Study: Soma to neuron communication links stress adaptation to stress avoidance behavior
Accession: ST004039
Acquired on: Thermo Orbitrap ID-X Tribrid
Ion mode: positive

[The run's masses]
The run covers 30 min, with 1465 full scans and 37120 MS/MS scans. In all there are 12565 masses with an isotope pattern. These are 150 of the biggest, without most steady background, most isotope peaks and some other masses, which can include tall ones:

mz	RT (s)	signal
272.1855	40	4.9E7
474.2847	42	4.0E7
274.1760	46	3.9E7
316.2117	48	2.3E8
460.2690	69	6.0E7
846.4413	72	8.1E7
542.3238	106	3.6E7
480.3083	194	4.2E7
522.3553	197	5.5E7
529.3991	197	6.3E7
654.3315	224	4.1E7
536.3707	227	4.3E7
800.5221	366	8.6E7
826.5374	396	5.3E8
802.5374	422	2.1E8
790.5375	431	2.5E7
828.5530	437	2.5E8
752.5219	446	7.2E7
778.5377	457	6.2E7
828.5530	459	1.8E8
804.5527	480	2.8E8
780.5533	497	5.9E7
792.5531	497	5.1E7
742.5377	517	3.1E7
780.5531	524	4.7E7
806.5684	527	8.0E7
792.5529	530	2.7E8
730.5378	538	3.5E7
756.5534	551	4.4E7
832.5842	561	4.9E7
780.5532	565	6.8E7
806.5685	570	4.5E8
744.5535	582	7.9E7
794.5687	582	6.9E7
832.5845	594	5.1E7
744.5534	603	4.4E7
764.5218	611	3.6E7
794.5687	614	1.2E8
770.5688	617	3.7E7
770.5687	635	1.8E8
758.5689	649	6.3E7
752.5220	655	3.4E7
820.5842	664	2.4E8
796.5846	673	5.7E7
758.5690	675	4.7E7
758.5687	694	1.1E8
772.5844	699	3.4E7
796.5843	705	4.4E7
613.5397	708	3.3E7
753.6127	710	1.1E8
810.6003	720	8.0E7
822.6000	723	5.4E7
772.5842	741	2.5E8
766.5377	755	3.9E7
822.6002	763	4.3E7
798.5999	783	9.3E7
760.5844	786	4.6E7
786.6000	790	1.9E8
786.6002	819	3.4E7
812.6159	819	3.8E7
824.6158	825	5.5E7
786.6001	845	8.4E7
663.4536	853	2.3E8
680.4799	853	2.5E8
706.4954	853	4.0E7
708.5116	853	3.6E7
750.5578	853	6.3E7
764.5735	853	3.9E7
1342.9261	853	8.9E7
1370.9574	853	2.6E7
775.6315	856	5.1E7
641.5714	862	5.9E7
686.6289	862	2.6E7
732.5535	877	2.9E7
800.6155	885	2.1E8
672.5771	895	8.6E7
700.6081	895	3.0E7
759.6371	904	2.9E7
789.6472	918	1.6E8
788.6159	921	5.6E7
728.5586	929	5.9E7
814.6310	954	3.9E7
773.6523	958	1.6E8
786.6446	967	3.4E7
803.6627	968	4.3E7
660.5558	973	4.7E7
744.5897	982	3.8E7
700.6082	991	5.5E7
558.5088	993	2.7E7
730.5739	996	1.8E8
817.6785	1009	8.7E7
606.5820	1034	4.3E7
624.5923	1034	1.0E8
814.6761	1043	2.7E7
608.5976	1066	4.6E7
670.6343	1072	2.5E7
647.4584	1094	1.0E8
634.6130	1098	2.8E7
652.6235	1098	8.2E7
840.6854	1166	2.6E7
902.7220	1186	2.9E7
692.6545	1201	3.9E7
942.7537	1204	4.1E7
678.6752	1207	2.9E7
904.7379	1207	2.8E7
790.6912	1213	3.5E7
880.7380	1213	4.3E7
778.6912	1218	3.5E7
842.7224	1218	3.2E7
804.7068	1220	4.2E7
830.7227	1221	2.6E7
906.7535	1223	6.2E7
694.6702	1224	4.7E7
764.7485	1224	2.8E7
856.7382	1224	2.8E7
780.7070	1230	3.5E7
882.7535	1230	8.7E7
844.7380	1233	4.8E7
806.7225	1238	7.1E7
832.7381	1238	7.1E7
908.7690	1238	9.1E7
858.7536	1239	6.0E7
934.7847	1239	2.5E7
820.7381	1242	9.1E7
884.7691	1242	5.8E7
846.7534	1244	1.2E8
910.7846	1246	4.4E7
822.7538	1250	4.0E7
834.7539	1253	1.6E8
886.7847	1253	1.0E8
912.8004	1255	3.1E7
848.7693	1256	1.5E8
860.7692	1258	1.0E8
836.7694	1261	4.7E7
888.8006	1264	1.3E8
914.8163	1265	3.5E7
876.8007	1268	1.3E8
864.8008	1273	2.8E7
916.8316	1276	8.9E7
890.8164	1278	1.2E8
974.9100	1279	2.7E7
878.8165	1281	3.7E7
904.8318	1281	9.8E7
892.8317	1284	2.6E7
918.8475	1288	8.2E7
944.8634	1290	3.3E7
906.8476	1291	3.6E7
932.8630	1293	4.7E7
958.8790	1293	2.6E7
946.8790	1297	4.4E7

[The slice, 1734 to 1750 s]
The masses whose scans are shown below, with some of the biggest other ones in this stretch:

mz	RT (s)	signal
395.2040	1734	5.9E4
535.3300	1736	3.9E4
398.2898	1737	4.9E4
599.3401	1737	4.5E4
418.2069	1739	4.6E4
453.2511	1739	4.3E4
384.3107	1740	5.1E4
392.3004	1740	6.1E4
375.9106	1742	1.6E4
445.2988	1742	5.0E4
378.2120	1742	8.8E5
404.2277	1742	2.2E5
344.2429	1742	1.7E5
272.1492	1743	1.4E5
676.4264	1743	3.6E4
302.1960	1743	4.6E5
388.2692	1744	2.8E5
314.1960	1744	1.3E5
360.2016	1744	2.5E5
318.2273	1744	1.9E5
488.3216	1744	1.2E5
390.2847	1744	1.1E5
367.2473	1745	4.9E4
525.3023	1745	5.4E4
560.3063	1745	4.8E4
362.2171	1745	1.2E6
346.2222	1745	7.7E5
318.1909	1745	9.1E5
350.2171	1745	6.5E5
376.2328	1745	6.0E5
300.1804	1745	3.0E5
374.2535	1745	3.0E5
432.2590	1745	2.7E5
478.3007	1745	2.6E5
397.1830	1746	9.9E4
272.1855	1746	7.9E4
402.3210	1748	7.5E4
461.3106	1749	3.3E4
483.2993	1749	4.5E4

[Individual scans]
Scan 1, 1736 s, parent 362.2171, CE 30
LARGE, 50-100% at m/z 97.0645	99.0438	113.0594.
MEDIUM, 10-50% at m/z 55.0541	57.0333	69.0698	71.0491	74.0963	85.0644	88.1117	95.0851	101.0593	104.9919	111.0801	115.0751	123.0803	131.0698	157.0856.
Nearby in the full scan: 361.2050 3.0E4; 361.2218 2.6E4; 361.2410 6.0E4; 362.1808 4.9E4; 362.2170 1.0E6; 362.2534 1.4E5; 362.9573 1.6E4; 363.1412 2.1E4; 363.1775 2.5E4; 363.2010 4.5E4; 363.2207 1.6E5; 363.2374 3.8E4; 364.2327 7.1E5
Ion formula probably C17H32NO7+.
Peaks: 157.0856 C8H13O3+; 131.0698 C6H11O3+; 123.0803 C8H11O+; 115.0751 C6H11O2+; 113.0594 C6H9O2+; 111.0801 C7H11O+; 101.0593 C5H9O2+; 99.0438 C5H7O2+; 97.0645 C6H9O+; 95.0851 C7H11+; 85.0644 C5H9O+; 71.0491 C4H7O+; 69.0698 C5H9+; 57.0333 C3H5O+; 55.0541 C4H7+

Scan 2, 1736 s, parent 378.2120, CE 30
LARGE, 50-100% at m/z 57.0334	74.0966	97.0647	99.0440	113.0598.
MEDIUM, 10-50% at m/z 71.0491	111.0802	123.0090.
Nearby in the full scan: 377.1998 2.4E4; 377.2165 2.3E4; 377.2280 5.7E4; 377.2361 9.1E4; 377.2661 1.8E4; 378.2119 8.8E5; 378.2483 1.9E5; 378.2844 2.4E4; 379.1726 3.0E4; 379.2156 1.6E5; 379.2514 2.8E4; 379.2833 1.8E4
The ion is C17H32NO8+.
Peaks: 113.0598 C6H9O2+; 111.0802 C7H11O+; 99.0440 C5H7O2+; 97.0647 C6H9O+; 71.0491 C4H7O+; 57.0334 C3H5O+

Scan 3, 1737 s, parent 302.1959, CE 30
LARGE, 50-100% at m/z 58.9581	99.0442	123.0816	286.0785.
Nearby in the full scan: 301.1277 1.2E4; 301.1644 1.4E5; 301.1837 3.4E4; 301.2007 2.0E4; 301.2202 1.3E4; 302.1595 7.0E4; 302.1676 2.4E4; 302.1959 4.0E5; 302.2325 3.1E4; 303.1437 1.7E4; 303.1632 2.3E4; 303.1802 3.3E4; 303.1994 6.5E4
Ion formula probably C15H28NO5+. A better scan would help confirm this.

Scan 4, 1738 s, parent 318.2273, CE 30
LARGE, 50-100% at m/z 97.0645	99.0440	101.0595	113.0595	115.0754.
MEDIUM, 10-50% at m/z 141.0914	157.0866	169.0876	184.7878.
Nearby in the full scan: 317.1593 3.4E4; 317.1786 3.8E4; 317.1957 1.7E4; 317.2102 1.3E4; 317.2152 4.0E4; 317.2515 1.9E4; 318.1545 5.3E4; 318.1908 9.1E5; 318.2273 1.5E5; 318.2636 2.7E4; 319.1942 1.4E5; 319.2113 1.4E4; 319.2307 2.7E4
Ion formula probably C16H32NO5+. The spectrum may be mixed.
Peaks: 141.0914 C8H13O2+; 115.0754 C6H11O2+; 113.0595 C6H9O2+; 101.0595 C5H9O2+; 99.0440 C5H7O2+; 97.0645 C6H9O+

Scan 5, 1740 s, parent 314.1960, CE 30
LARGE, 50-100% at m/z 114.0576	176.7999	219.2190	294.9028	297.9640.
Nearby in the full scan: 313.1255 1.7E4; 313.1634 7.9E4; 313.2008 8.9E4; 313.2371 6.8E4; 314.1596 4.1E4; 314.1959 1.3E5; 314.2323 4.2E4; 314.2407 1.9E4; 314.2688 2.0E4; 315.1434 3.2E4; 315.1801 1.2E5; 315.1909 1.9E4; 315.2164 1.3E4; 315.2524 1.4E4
Ion formula probably C16H28NO5+. A better scan would help confirm this. Much of the strong signal is not assigned to this ion. The spectrum may be mixed.

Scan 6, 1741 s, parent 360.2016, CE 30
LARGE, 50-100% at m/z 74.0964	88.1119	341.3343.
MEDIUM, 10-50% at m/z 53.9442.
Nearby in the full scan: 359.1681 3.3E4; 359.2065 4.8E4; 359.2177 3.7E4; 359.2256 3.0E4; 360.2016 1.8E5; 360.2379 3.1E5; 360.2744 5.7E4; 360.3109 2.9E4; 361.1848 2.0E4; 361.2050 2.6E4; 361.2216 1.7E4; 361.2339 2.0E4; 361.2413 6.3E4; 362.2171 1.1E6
Ion formula probably C17H30NO7+. A better scan would help confirm this. The spectrum may be mixed.
Peaks: 88.1119 C5H14N+; 74.0964 C4H12N+

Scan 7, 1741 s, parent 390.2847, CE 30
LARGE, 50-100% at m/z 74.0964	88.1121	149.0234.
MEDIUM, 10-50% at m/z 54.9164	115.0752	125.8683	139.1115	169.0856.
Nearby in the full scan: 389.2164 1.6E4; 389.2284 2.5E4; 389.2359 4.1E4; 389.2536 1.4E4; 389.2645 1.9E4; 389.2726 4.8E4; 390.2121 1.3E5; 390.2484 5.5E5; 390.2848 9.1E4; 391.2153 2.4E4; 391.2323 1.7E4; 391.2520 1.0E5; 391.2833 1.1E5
Ion formula probably C20H40NO6+. A better scan would help confirm this. The spectrum may be mixed.
Peaks: 169.0856 C9H13O3+; 149.0234 C8H5O3+; 139.1115 C9H15O+; 115.0752 C6H11O2+; 88.1121 C5H14N+; 74.0964 C4H12N+

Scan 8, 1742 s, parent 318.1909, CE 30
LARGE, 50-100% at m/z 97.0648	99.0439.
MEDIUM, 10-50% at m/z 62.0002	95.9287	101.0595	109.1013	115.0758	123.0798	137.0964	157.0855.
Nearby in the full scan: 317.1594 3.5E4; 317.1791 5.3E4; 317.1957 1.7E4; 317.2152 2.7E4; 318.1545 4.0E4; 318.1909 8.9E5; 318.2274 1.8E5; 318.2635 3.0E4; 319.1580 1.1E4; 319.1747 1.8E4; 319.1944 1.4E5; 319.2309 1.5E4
Likely formula C15H24O6 ([M+NH4]+, ion C15H28NO6+).
Peaks: 157.0855 C8H13O3+; 137.0964 C9H13O+; 123.0798 C8H11O+; 115.0758 C6H11O2+; 109.1013 C8H13+; 101.0595 C5H9O2+; 99.0439 C5H7O2+; 97.0648 C6H9O+

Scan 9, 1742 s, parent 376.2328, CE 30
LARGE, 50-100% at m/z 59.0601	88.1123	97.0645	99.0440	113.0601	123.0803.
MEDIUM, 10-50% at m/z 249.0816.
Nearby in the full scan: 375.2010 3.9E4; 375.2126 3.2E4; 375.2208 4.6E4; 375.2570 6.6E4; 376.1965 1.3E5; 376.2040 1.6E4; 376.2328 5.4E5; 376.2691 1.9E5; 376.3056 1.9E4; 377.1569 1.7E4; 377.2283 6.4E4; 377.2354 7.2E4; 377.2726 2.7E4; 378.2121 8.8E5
Ion formula probably C18H34NO7+.
Peaks: 123.0803 C8H11O+; 113.0601 C6H9O2+; 99.0440 C5H7O2+; 97.0645 C6H9O+; 88.1123 C5H14N+

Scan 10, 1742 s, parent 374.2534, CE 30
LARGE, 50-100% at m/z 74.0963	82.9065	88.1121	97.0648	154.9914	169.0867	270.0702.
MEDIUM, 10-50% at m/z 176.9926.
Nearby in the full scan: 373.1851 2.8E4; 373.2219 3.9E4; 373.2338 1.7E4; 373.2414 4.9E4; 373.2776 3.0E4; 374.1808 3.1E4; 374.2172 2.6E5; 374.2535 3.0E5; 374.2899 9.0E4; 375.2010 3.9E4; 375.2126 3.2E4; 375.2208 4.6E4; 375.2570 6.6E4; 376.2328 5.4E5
Ion formula probably C19H36NO6+. The spectrum may be mixed.

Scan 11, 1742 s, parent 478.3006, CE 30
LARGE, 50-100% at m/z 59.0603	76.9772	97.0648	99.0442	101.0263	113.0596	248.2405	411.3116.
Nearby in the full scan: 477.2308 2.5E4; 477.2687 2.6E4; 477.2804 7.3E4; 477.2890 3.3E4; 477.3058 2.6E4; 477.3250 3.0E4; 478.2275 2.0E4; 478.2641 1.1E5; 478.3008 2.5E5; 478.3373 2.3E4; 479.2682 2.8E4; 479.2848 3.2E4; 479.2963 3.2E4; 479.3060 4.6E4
Ion formula probably C23H44NO9+. Another ion of the same compound would help confirm this.
Peaks: 113.0596 C6H9O2+; 99.0442 C5H7O2+; 97.0648 C6H9O+

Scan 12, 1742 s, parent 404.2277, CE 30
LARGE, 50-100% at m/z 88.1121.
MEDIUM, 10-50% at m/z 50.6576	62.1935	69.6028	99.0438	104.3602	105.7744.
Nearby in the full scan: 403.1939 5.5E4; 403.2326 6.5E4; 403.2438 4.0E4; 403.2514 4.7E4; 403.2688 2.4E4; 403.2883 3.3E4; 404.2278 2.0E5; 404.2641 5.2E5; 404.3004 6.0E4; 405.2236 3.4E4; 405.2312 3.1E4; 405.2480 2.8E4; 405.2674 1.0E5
Ion formula probably C19H34NO8+. A better scan would help confirm this. Much of the strong signal is not assigned to this ion. The spectrum may be mixed.

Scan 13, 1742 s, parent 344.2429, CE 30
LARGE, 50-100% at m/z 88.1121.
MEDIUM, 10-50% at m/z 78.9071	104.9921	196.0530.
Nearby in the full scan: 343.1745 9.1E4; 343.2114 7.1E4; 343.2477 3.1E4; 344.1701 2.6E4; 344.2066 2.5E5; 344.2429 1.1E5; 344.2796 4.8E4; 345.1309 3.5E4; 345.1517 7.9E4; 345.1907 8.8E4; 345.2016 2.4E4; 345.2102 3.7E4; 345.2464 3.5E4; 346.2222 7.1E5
Ion formula probably C18H34NO5+. The spectrum may be mixed.
Peaks: 88.1121 C5H14N+

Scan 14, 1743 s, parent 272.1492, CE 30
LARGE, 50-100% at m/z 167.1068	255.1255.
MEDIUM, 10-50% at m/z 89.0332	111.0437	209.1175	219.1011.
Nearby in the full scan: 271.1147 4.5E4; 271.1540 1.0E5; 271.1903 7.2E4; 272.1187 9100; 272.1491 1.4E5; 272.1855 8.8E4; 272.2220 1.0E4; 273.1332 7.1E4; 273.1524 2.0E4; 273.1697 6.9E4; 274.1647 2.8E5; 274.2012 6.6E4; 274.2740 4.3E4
Ion formula probably C13H22NO5+.
Peaks: 219.1011 C13H15O3+ (2 H2O + NH3 lost); 209.1175 C12H17O3+ (CH5NO2 lost); 167.1068 C10H15O2+; 111.0437 C6H7O2+

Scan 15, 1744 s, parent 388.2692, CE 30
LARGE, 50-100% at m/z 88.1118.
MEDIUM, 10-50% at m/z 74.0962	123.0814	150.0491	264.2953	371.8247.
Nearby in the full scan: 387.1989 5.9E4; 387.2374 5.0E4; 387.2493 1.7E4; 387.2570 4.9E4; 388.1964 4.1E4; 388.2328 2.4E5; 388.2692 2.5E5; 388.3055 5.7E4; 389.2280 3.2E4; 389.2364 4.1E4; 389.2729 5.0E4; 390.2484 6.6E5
Ion formula probably C20H38NO6+. A better scan would help confirm this. The spectrum may be mixed.
Peaks: 88.1118 C5H14N+; 74.0962 C4H12N+

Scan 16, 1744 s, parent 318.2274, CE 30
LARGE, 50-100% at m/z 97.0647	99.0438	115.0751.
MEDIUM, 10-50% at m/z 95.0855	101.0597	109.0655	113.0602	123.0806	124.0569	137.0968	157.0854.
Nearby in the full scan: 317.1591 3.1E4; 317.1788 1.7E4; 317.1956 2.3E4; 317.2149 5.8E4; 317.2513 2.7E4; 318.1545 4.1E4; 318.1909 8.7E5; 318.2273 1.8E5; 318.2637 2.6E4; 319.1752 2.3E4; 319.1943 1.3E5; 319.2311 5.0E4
Ion formula probably C16H32NO5+. The spectrum may be mixed.
Peaks: 157.0854 C8H13O3+; 123.0806 C8H11O+; 115.0751 C6H11O2+; 113.0602 C6H9O2+; 109.0655 C7H9O+; 101.0597 C5H9O2+; 99.0438 C5H7O2+; 97.0647 C6H9O+; 95.0855 C7H11+

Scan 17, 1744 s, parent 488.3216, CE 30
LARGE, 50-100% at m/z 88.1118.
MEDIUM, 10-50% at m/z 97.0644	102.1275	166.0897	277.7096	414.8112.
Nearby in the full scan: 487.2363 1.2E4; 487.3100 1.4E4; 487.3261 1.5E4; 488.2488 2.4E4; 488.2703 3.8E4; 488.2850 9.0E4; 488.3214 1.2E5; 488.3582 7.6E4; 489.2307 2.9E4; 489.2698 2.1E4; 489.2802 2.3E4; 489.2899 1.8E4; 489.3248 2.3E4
Small ions: 102.1275 C6H16N+, 97.0644 C6H9O+, 88.1118 C5H14N+. The spectrum may be mixed.

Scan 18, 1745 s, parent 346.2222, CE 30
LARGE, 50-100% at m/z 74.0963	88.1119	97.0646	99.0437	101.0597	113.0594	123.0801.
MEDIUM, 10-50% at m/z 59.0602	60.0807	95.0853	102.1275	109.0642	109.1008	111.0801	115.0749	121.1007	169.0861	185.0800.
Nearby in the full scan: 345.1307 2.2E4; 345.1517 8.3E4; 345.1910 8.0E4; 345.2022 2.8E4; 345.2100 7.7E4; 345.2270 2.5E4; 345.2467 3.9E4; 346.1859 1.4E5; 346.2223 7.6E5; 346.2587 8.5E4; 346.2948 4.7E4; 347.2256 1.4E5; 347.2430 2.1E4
Ion formula probably C17H32NO6+. A better scan would help confirm this.
Peaks: 185.0800 C9H13O4+; 169.0861 C9H13O3+; 123.0801 C8H11O+; 121.1007 C9H13+; 115.0749 C6H11O2+; 113.0594 C6H9O2+; 111.0801 C7H11O+; 109.1008 C8H13+; 109.0642 C7H9O+; 102.1275 C6H16N+; 101.0597 C5H9O2+; 99.0437 C5H7O2+; 97.0646 C6H9O+; 95.0853 C7H11+; 88.1119 C5H14N+; 74.0963 C4H12N+; 60.0807 C3H10N+

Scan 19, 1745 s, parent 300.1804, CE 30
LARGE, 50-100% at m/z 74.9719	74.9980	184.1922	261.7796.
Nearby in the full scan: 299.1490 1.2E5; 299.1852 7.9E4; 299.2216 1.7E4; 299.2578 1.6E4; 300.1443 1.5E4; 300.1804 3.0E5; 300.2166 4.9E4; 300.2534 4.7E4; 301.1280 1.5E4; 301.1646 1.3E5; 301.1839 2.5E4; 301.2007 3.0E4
Ion formula probably C15H26NO5+. A better scan would help confirm this. Much of the strong signal is not assigned to this ion.

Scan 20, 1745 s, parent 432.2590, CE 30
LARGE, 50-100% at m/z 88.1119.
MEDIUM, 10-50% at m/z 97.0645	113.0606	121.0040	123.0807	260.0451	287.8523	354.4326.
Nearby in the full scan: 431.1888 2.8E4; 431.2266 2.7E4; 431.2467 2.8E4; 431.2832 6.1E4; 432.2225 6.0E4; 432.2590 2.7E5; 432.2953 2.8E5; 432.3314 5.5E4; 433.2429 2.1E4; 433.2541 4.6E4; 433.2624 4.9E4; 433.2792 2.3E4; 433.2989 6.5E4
Small ions: 97.0645 C6H9O+, 88.1119 C5H14N+. The spectrum may be mixed.

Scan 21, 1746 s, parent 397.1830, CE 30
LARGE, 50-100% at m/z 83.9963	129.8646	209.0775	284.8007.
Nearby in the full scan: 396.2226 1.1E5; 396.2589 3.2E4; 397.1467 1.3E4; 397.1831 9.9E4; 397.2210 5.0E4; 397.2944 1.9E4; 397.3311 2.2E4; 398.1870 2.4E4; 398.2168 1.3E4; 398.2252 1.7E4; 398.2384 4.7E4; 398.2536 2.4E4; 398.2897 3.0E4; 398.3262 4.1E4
Ion formula probably C18H30NaO8+. Much of the strong signal is not assigned to this ion. The spectrum may be mixed.

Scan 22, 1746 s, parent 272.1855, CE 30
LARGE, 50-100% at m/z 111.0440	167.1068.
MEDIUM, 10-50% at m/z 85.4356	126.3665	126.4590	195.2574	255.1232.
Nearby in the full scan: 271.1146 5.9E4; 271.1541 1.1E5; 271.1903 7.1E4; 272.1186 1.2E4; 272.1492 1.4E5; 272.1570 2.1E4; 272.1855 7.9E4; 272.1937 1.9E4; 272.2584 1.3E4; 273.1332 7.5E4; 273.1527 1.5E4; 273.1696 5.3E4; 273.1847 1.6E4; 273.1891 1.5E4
Ion formula probably C14H26NO4+. A better scan would help confirm this. The spectrum may be mixed.
Peaks: 167.1068 C10H15O2+; 111.0440 C6H7O2+

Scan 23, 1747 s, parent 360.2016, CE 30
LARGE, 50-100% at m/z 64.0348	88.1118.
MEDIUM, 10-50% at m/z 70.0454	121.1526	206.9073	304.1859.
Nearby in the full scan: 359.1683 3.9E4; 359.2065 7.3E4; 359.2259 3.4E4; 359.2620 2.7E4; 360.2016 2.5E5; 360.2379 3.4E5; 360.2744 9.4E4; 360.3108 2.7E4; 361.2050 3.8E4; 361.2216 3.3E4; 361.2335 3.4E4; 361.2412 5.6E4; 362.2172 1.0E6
Ion formula probably C17H30NO7+. A better scan would help confirm this. Much of the strong signal is not assigned to this ion. The spectrum may be mixed.

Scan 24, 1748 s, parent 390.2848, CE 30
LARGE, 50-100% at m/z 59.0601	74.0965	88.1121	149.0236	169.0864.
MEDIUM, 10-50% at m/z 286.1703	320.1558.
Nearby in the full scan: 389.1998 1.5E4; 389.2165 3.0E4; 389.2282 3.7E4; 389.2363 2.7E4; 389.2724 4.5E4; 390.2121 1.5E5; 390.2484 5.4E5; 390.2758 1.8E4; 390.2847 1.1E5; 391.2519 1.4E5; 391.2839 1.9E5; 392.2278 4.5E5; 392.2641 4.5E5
Ion formula probably C20H40NO6+. A better scan would help confirm this. The spectrum may be mixed.
Peaks: 169.0864 C9H13O3+; 149.0236 C8H5O3+; 88.1121 C5H14N+; 74.0965 C4H12N+

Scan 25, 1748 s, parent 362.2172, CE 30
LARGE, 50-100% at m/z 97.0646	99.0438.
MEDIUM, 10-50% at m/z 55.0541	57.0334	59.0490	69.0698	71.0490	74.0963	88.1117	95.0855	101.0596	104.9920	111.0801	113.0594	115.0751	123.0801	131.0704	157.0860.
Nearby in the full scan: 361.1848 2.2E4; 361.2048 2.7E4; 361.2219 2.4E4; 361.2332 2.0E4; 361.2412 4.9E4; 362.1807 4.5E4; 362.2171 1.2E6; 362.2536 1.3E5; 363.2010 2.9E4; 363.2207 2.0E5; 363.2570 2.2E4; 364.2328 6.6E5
Ion formula probably C17H32NO7+.
Structure candidates for C17H28O7 [M+NH4]+, most likely first: Monic acid A, CC(=CC(=O)O)CC1OCC(CC2OC2C(C)C(C)O)C(O)C1O (14%); none of these (86%)
Peaks: 157.0860 C8H13O3+; 131.0704 C6H11O3+; 123.0801 C8H11O+; 115.0751 C6H11O2+; 113.0594 C6H9O2+; 111.0801 C7H11O+; 101.0596 C5H9O2+; 99.0438 C5H7O2+; 97.0646 C6H9O+; 95.0855 C7H11+; 88.1117 C5H14N+; 74.0963 C4H12N+; 71.0490 C4H7O+; 69.0698 C5H9+; 59.0490 C3H7O+; 57.0334 C3H5O+; 55.0541 C4H7+

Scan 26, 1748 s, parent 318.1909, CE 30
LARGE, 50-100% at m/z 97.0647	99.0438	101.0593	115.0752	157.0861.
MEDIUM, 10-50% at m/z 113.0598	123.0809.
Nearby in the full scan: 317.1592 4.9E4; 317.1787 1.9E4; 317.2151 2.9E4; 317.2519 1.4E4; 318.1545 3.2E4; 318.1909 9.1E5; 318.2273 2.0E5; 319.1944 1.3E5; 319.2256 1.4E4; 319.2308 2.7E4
Ion formula probably C15H28NO6+.
Peaks: 157.0861 C8H13O3+; 123.0809 C8H11O+; 115.0752 C6H11O2+; 113.0598 C6H9O2+; 101.0593 C5H9O2+; 99.0438 C5H7O2+; 97.0647 C6H9O+

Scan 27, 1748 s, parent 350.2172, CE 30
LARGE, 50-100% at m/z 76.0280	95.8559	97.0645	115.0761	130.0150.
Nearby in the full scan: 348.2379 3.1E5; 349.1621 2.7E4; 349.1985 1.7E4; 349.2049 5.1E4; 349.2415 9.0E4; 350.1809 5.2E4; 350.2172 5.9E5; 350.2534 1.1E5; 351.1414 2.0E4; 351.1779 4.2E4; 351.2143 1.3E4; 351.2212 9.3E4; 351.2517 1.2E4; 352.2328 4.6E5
Ion formula probably C16H32NO7+. A better scan would help confirm this. Much of the strong signal is not assigned to this ion.

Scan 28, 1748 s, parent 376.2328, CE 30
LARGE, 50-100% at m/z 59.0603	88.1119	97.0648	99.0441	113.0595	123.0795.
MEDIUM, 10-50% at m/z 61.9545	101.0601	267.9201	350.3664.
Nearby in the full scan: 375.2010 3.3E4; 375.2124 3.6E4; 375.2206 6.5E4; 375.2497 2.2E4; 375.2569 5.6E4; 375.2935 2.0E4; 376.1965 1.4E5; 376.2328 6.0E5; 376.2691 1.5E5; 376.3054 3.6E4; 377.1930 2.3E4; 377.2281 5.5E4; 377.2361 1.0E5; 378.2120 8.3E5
Ion formula probably C18H34NO7+. A better scan would help confirm this.
Peaks: 123.0795 C8H11O+; 113.0595 C6H9O2+; 101.0601 C5H9O2+; 99.0441 C5H7O2+; 97.0648 C6H9O+; 88.1119 C5H14N+

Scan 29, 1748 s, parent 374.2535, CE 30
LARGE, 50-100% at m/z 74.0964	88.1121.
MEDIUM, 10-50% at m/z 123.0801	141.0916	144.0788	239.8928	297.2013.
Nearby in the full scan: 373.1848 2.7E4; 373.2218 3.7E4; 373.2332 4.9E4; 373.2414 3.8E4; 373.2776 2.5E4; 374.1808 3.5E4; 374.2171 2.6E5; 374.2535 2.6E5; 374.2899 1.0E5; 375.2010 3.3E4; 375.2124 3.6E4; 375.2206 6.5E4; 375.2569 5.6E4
Ion formula probably C19H36NO6+. The spectrum may be mixed.
Peaks: 141.0916 C8H13O2+; 123.0801 C8H11O+

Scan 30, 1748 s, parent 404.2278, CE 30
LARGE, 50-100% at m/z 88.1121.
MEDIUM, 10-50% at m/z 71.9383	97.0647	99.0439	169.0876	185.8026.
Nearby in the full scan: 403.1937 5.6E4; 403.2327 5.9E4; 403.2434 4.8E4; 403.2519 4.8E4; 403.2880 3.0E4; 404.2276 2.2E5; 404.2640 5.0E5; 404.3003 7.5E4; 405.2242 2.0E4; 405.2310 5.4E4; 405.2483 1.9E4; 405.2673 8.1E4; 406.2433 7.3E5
Ion formula probably C19H34NO8+. A better scan would help confirm this. The spectrum may be mixed.
Peaks: 169.0876 C12H11N+•; 99.0439 C5H7O2+; 97.0647 C6H9O+; 88.1121 C5H14N+

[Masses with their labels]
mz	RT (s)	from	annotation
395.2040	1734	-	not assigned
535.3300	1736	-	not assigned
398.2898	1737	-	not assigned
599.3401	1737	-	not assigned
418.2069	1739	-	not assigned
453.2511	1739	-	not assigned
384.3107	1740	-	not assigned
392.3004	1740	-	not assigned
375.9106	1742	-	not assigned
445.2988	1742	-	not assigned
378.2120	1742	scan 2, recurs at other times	C17H32NO8+ (perhaps background, or a peak's tail)
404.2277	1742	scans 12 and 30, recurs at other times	tentatively C19H34NO8+ (the spectrum may be mixed) (perhaps background, or a peak's tail)
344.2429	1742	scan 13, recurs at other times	tentatively C18H34NO5+ (the spectrum may be mixed) (perhaps background, or a peak's tail)
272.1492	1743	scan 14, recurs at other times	tentatively C13H22NO5+ (perhaps background, or a peak's tail)
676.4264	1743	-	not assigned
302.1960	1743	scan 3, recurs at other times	tentatively C15H28NO5+ (perhaps background, or a peak's tail)
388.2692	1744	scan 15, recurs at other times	tentatively C20H38NO6+ (the spectrum may be mixed) (perhaps background, or a peak's tail)
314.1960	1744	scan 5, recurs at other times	tentatively C16H28NO5+ (the spectrum may be mixed) (perhaps background, or a peak's tail)
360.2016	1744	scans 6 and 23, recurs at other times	tentatively C17H30NO7+ (the spectrum may be mixed) (perhaps background, or a peak's tail)
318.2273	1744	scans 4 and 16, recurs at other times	tentatively C16H32NO5+ (the spectrum may be mixed) (perhaps background, or a peak's tail)
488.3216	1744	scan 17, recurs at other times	not assigned (perhaps background, or a peak's tail)
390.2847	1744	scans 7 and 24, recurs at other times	tentatively C20H40NO6+ (the spectrum may be mixed) (perhaps background, or a peak's tail)
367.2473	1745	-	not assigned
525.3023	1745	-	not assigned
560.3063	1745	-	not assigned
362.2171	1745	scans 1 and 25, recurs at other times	tentatively C17H32NO7+ (perhaps background, or a peak's tail)
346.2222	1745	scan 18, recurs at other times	tentatively C17H32NO6+ (perhaps background, or a peak's tail)
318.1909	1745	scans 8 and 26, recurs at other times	probably C15H24O6 [M+NH4]+ (perhaps background, or a peak's tail)
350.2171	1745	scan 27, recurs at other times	tentatively C16H32NO7+ (the spectrum may be mixed) (perhaps background, or a peak's tail)
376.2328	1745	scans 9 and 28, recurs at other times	tentatively C18H34NO7+ (perhaps background, or a peak's tail)
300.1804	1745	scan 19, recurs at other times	tentatively C15H26NO5+ (the spectrum may be mixed) (perhaps background, or a peak's tail)
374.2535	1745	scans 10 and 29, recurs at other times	tentatively C19H36NO6+ (the spectrum may be mixed) (perhaps background, or a peak's tail)
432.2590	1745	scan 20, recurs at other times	not assigned (perhaps background, or a peak's tail)
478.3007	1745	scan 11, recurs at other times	tentatively C23H44NO9+ (perhaps background, or a peak's tail)
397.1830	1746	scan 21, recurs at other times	tentatively C18H30NaO8+ (the spectrum may be mixed) (perhaps background, or a peak's tail)
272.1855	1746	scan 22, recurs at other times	tentatively C14H26NO4+ (the spectrum may be mixed) (perhaps background, or a peak's tail)
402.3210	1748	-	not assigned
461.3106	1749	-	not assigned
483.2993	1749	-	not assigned